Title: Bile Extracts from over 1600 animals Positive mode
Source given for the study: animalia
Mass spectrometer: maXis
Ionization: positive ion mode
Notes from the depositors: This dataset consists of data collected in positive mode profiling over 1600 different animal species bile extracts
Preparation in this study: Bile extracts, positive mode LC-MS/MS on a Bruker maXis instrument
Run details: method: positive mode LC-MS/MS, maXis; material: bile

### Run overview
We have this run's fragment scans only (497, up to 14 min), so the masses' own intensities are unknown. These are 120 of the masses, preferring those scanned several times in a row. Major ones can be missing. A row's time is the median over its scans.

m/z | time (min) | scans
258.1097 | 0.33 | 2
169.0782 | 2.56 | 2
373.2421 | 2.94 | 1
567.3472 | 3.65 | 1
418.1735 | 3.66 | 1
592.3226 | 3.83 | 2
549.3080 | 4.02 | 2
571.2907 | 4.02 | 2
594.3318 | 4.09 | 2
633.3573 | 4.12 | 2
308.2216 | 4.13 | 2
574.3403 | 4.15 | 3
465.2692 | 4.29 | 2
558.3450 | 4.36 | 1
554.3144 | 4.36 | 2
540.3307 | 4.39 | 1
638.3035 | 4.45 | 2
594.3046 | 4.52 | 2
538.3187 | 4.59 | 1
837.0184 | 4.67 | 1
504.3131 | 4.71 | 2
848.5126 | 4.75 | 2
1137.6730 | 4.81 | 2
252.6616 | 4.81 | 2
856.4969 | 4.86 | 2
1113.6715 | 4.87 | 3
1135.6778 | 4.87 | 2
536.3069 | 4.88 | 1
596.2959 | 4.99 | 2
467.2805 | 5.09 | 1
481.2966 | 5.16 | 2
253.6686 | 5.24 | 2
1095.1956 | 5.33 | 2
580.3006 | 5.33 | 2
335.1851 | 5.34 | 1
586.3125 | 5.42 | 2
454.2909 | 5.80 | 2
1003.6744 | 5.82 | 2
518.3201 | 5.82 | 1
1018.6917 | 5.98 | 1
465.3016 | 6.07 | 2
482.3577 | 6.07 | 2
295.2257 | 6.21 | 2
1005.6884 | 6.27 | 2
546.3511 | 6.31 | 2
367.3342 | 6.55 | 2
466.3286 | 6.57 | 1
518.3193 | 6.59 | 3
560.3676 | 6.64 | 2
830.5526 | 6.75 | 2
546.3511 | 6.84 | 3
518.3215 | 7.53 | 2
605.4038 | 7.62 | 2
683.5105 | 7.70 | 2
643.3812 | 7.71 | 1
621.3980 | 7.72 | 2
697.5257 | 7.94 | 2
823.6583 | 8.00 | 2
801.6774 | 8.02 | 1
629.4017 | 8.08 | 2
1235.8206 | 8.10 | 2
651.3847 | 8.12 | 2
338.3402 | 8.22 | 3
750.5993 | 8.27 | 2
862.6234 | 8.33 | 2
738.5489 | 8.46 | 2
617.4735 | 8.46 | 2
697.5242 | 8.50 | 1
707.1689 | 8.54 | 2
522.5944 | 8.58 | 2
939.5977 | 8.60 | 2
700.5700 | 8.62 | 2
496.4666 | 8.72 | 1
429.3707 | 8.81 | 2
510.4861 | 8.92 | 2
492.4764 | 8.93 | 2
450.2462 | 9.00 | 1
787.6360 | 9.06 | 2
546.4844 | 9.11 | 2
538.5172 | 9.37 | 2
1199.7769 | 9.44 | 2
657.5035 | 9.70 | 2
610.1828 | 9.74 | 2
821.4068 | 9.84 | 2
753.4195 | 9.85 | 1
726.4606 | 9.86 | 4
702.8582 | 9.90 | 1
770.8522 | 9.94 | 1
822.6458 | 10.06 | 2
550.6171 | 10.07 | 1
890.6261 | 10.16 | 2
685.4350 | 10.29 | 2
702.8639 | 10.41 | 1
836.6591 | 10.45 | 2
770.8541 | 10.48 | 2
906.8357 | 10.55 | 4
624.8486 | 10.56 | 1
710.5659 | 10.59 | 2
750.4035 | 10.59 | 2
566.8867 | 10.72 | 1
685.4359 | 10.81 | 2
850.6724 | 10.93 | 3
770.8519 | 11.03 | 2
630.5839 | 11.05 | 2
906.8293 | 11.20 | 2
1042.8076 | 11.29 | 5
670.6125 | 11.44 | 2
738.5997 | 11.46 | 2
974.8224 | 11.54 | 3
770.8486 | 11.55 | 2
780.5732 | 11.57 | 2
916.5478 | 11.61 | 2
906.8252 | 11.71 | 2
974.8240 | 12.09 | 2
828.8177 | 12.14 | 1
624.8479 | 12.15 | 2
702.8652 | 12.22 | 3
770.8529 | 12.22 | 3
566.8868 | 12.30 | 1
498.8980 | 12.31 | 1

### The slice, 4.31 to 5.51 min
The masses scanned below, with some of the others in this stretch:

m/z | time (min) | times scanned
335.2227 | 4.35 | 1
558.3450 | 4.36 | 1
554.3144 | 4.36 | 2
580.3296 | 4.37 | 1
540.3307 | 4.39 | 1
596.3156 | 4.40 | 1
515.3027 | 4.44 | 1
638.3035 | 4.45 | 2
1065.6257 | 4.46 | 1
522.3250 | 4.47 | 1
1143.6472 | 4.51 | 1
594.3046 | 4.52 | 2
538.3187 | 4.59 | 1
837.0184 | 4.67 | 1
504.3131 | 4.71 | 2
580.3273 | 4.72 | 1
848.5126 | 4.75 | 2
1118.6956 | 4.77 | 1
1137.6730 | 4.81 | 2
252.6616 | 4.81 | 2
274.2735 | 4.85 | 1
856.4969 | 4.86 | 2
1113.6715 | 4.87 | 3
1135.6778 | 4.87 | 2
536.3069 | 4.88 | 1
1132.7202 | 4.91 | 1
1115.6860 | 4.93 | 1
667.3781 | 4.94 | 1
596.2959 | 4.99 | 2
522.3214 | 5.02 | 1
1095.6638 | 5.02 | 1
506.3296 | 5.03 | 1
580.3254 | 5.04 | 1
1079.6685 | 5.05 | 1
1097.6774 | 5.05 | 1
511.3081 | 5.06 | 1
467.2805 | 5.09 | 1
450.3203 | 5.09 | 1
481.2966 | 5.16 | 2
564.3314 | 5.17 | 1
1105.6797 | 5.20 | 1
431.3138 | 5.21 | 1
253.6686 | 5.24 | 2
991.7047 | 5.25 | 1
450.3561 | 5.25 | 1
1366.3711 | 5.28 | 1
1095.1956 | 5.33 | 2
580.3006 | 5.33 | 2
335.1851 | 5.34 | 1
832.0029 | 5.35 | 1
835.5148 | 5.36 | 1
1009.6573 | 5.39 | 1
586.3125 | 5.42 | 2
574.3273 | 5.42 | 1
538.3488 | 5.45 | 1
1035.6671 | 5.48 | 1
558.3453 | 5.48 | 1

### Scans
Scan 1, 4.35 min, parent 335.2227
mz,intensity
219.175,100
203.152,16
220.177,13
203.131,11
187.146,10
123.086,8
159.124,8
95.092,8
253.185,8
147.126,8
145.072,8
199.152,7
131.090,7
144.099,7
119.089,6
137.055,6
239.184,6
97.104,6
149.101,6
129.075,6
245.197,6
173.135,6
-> Best ion formula, uncertain: C20H31O4+. A better scan would help confirm this.
Assigned peaks:
- 219.175 = C15H23O+

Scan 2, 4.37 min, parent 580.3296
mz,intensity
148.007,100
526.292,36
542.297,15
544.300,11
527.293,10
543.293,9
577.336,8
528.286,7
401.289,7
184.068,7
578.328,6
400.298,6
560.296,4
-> Best ion formula, uncertain: C29H51NNaO7S+.
Assigned peaks:
- 148.007 = C4H6NO3S+

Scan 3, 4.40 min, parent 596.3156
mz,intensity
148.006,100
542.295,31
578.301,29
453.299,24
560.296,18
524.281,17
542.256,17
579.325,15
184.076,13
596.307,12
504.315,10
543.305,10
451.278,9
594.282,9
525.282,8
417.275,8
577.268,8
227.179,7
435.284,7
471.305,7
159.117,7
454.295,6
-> Tentatively CC(CCC(O)C(C)C(=O)NCCS(=O)(=O)O)C1CCC2C3C(O)CC4CC(O)CCC4(C)C3CC(O)C12C or a related isomer (C29H51NO8S, [M+Na]+). A better scan would help confirm this.
Assigned peaks:
- 471.305 = C27H44NaO5+
- 159.117 = C12H15+
- 148.006 = C4H6NO3S+

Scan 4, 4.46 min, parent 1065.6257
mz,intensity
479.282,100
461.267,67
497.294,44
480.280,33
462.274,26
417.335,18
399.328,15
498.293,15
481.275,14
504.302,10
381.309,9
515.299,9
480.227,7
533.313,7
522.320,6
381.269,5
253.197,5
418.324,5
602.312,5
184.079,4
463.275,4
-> Ion formula C54H97O16S2+; adduct and structure open.
Candidates for C27H48O8S [2M+H]+, with the chance of each:
- CC(CCCC(C)C1CCC2C3C(O)CC4CC(O)C(O)CC4(C)C3CC(O)C12C)COS(=O)(=O)O (in silico) (0.07)
- CC(CCCC(C)C1CC(O)C2C3CC(O)C4(O)CC(O)CCC4(C)C3CCC12C)COS(=O)(=O)O (0.04)
- something else (0.89)
Assigned peaks:
- 417.335 = C27H45O3+
- 381.269 = C19H41O5S+

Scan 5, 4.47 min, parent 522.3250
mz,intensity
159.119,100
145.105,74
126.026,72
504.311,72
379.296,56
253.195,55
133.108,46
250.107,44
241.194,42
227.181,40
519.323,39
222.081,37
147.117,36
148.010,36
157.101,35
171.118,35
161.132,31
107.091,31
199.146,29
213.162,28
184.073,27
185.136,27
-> Best ion formula, uncertain: C29H48NO5S+.
Assigned peaks:
- 504.311 = C29H46NO4S+
- 379.296 = C27H39O+
- 253.195 = C19H25+
- 250.107 = C13H16NO4+
- 241.194 = C18H25+
- 227.181 = C14H27S+
- 222.081 = C8H16NO4S+
- 213.162 = C16H21+
- 199.146 = C15H19+
- 185.136 = C11H21S+
- 171.118 = C13H15+
- 161.132 = C12H17+
- 159.119 = C9H19S+
- 157.101 = C12H13+
- 147.117 = C11H15+
- 145.105 = C8H17S+

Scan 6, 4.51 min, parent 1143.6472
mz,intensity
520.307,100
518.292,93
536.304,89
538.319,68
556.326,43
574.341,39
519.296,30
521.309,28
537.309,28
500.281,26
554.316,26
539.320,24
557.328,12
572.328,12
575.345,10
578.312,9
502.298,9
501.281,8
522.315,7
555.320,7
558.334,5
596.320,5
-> Best ion formula, uncertain: C58H99N2O16S2+. Another ion of the same compound would help confirm this. Some main peaks are unassigned, so the spectrum may be mixed.

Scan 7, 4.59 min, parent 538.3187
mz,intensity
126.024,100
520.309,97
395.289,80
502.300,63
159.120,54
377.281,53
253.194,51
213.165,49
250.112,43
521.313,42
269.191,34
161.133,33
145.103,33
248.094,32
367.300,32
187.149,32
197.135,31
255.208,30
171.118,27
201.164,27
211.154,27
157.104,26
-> Ion formula C29H48NO6S+; adduct and structure open. A better scan would help confirm this.
Assigned peaks:
- 520.309 = C29H46NO5S+
- 502.300 = C29H44NO4S+
- 377.281 = C27H37O+
- 255.208 = C19H27+
- 253.194 = C19H25+
- 250.112 = C10H20NO4S+
- 213.165 = C16H21+
- 201.164 = C15H21+
- 197.135 = C12H21S+
- 187.149 = C14H19+
- 171.118 = C13H15+
- 161.133 = C12H17+
- 159.120 = C9H19S+
- 157.104 = C9H17S+

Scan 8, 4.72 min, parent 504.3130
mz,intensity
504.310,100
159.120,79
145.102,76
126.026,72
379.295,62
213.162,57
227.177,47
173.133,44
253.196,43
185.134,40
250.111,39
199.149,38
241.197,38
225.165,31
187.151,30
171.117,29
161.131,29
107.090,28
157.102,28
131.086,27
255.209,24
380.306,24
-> Low-mass fragments fit 173.133 C13H17+, 131.086 C10H11+. No formula scored well. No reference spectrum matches.

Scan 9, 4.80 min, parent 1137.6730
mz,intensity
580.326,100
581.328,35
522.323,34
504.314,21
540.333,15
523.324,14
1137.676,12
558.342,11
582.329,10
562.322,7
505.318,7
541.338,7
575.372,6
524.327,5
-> Best ion formula, uncertain: C58H102N2NaO14S2+. Some main peaks are unassigned, so the spectrum may be mixed.

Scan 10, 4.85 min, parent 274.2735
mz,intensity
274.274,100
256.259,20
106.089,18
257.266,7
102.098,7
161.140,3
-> Best ion formula, uncertain: C16H36NO2+.

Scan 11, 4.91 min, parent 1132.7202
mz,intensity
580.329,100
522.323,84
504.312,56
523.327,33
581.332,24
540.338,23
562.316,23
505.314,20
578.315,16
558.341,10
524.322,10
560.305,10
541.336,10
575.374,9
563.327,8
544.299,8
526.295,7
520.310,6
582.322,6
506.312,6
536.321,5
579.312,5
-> Ion formula C58H106N3O14S2+; adduct and structure open. Another ion of the same compound would help confirm this. Some main peaks are unassigned, so the spectrum may be mixed.

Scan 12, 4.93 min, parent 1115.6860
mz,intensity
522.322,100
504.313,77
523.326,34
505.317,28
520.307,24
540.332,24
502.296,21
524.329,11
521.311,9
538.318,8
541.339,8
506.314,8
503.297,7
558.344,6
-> Ion formula C58H103N2O14S2+; adduct and structure open. Some main peaks are unassigned, so the spectrum may be mixed.

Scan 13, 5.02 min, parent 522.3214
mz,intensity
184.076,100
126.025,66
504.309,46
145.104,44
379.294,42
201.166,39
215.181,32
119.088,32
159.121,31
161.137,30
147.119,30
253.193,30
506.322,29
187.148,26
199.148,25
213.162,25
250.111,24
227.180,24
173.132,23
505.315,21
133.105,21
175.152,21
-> Precursor loses H2O to 504.309. No formula scored well. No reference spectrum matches.

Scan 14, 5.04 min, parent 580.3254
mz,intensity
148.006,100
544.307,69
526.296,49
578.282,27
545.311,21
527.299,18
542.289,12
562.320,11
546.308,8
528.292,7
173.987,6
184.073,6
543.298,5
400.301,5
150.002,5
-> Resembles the [M+Na]+ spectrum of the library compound (CC(CCC(O)C(C)C(=O)NCCS(=O)(=O)O)C1CCC2C3C(O)CC4CC(O)CCC4(C)C3CC(O)C12C, m/z 596.3228); the precursor differs by -O. Formula C29H51NO7S, [M+Na]+. The link is tentative.
Assigned peaks:
- 562.320 = C29H49NNaO6S+
- 528.292 = C25H47NNaO7S+
- 173.987 = C5H4NO4S+
- 148.006 = C4H6NO3S+

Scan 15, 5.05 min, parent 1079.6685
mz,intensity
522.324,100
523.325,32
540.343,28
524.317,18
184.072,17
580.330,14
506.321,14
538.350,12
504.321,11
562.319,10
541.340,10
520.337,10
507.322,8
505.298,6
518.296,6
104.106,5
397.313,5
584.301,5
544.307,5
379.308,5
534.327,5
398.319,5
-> Best ion formula, uncertain: C58H99N2O12S2+. Another ion of the same compound would help confirm this. Some main peaks are unassigned, so the spectrum may be mixed.

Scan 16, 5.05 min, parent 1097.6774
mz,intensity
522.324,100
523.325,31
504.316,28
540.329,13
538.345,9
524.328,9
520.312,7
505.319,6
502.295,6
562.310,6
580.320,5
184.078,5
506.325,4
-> Ion formula C52H104N2NaO16P2+; adduct and structure open. Another ion of the same compound would help confirm this. Some main peaks are unassigned, so the spectrum may be mixed.

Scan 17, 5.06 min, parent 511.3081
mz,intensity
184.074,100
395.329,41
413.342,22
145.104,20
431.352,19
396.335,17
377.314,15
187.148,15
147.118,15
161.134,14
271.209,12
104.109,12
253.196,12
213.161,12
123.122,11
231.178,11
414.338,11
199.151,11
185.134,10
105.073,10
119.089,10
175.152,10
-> Precursor loses SO3 to 431.352. No formula scored well. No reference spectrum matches. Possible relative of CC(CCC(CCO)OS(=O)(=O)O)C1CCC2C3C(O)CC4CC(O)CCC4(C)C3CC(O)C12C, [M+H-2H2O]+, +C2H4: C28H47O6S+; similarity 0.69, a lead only.

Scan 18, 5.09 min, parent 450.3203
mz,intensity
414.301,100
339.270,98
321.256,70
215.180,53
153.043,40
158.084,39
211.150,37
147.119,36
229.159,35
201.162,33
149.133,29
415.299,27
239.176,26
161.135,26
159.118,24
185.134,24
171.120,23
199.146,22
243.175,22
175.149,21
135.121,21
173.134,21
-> Likely Glycoursodeoxycholic acid, CC(CCC(=O)NCC(=O)O)C1CCC2C3C(O)CC4CC(O)CCC4(C)C3CCC12C (C26H43NO5, [M+H]+).
Candidates for C26H43NO5 [M+H]+, with the chance of each:
- Glycoursodeoxycholic acid, CC(CCC(=O)NCC(=O)O)C1CCC2C3C(O)CC4CC(O)CCC4(C)C3CCC12C (0.81)
- glycodeoxycholic acid, CC(CCC(=O)NCC(=O)O)C1CCC2C3CCC4CC(O)CCC4(C)C3CC(O)C12C (0.03)
- something else (0.16)
Assigned peaks:
- 414.301 = C26H40NO3+
- 339.270 = C24H35O+
- 321.256 = C24H33+
- 243.175 = C17H23O+
- 229.159 = C16H21O+
- 215.180 = C16H23+
- 211.150 = C16H19+
- 201.162 = C15H21+
- 185.134 = C14H17+
- 175.149 = C13H19+
- 149.133 = C11H17+

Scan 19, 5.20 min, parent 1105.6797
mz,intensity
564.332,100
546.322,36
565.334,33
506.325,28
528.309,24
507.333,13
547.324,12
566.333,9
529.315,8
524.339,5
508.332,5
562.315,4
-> Best ion formula, uncertain: C58H102N2NaO12S2+. Some main peaks are unassigned, so the spectrum may be mixed.

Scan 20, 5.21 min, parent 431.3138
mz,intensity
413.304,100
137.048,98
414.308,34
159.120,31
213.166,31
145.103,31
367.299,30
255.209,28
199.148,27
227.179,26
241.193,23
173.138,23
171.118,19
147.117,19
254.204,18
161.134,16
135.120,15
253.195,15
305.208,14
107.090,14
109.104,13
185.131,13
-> Likely CC(CCCC(CO)C(=O)O)C1CCC2C3C(O)CC4CC(O)CCC4(C)C3CC(O)C12C or a close isomer (C27H46O6, [M+H-2H2O]+).

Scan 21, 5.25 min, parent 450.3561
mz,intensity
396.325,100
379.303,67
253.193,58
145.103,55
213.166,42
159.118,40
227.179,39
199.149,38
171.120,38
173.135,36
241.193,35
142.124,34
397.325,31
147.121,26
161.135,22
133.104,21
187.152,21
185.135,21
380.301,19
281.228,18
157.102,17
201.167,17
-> Best ion formula, uncertain: C27H48NO4+. A better scan would help confirm this. Some main peaks are unassigned, so the spectrum may be mixed.

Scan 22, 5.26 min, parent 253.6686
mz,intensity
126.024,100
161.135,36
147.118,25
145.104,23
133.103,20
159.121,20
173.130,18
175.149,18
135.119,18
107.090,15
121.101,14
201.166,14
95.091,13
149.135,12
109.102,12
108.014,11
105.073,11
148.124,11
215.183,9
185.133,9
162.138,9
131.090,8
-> No formula scored well. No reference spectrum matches.

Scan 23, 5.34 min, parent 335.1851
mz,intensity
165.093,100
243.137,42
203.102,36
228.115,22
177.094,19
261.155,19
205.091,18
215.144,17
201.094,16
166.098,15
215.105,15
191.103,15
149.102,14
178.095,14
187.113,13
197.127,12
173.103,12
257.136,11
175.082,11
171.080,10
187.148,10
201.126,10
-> Best ion formula, uncertain: C19H27O5+. Some main peaks are unassigned, so the spectrum may be mixed.

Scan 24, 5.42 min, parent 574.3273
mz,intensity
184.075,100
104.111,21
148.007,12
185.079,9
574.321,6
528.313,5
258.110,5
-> Best ion formula, uncertain: C26H54ClNO8P+. A better scan would help confirm this.
Candidates for C26H54ClNO8P [M]+, with the chance of each:
- CCCCCCCCC(O)C(Cl)CCCCCCCC(=O)OC(CO)CO[P+]([O-])(O)OCC[N+](C)(C)C (0.12)
- something else (0.88)

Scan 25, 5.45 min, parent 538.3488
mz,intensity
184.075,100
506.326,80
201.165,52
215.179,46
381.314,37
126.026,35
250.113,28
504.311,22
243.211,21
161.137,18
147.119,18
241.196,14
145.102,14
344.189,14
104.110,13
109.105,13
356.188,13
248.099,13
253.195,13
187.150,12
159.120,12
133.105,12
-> C26H53NO8P+; most likely C26H52NO8P as [M+H]+. No structure assigned. A better scan would help confirm this.
Assigned peaks:
- 506.326 = C25H49NO7P+
- 504.311 = C25H47NO7P+
- 381.314 = C20H46O4P+
- 253.195 = C19H25+
- 243.211 = C18H27+
- 241.196 = C18H25+
- 215.179 = C16H23+
- 201.165 = C15H21+
- 184.075 = C12H10NO+
- 145.102 = C11H13+

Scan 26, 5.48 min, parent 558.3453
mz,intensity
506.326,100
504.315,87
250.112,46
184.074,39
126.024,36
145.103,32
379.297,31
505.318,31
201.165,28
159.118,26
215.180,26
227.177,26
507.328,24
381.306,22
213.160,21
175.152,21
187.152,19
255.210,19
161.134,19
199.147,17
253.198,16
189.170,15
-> Precursor loses 3 H2O to 504.315. No formula scored well. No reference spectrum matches. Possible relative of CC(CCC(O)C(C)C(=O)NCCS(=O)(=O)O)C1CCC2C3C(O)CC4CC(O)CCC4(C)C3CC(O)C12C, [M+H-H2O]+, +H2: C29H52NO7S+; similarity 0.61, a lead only.

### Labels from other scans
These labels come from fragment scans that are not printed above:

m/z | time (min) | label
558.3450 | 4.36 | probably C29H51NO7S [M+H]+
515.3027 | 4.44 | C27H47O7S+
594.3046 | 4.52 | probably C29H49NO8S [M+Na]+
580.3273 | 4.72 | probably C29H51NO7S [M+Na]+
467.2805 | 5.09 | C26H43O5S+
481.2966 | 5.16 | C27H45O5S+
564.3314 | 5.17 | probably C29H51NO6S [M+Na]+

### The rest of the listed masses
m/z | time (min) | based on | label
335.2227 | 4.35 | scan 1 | tentatively C20H31O4+
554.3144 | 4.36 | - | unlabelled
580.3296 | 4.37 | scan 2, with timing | probably [M+Na]+ of the molecule that gives 558.3450 (C29H51NO7S)
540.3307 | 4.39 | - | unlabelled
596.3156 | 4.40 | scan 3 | tentatively CC(CCC(O)C(C)C(=O)NCCS(=O)(=O)O)C1CCC2C3C(O)CC4CC(O)CCC4(C)C3CC(O)C12C or an isomer, C29H51NO8S [M+Na]+
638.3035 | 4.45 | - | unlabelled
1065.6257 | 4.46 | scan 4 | C54H97O16S2+
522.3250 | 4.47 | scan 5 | tentatively C29H48NO5S+
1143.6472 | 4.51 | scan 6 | tentatively C58H99N2O16S2+ (the spectrum may be mixed)
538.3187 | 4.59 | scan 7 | probably C29H48NO6S+
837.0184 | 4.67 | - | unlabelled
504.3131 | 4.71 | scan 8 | unlabelled
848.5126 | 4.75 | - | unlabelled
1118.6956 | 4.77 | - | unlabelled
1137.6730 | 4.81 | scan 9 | tentatively C58H102N2NaO14S2+ (the spectrum may be mixed)
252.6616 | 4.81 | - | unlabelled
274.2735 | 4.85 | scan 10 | tentatively C16H36NO2+
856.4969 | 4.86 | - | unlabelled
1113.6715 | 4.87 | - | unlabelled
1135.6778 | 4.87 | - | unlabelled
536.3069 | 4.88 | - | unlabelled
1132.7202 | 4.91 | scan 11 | probably C58H106N3O14S2+ (the spectrum may be mixed)
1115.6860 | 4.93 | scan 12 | probably C58H103N2O14S2+ (the spectrum may be mixed)
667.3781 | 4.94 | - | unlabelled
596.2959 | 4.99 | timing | probably [M+K]+ of the molecule that gives 580.3254 (C29H51NO7S)
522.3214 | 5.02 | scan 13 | unlabelled
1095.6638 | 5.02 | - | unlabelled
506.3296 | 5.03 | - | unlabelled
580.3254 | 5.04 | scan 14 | probably C29H51NO7S [M+Na]+
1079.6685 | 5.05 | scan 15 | tentatively C58H99N2O12S2+ (the spectrum may be mixed)
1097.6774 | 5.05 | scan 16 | probably C52H104N2NaO16P2+ (the spectrum may be mixed)
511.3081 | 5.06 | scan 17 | unlabelled
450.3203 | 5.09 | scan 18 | likely Glycoursodeoxycholic acid, C26H43NO5 [M+H]+
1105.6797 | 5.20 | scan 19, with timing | probably [2M+Na]+ of the molecule that gives 564.3314 (C29H51NO6S)
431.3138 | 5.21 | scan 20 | likely CC(CCCC(CO)C(=O)O)C1CCC2C3C(O)CC4CC(O)CCC4(C)C3CC(O)C12C or an isomer, C27H46O6 [M+H-2H2O]+
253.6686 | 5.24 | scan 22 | unlabelled
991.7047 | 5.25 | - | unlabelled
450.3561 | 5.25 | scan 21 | tentatively C27H48NO4+ (the spectrum may be mixed)
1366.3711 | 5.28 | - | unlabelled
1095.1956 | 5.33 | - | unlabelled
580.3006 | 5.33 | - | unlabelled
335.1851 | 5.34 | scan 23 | tentatively C19H27O5+ (the spectrum may be mixed)
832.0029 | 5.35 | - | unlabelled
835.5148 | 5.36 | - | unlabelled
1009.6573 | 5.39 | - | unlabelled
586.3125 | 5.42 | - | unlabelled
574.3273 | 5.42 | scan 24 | tentatively C26H54ClNO8P+
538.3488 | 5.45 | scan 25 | probably C26H52NO8P [M+H]+
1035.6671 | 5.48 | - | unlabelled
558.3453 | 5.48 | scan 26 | unlabelled

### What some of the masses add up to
- At 4.36 min, 2 masses probably come from one molecule, C29H51NO7S: 558.3450 [M+H]+ and 580.3296 [M+Na]+.
- At 5.04 min, 2 masses probably come from one molecule, C29H51NO7S: 580.3254 [M+Na]+ and 596.2959 [M+K]+.
- At 5.17 min, 2 masses probably come from one molecule, C29H51NO6S: 564.3314 [M+Na]+ and 1105.6797 [2M+Na]+.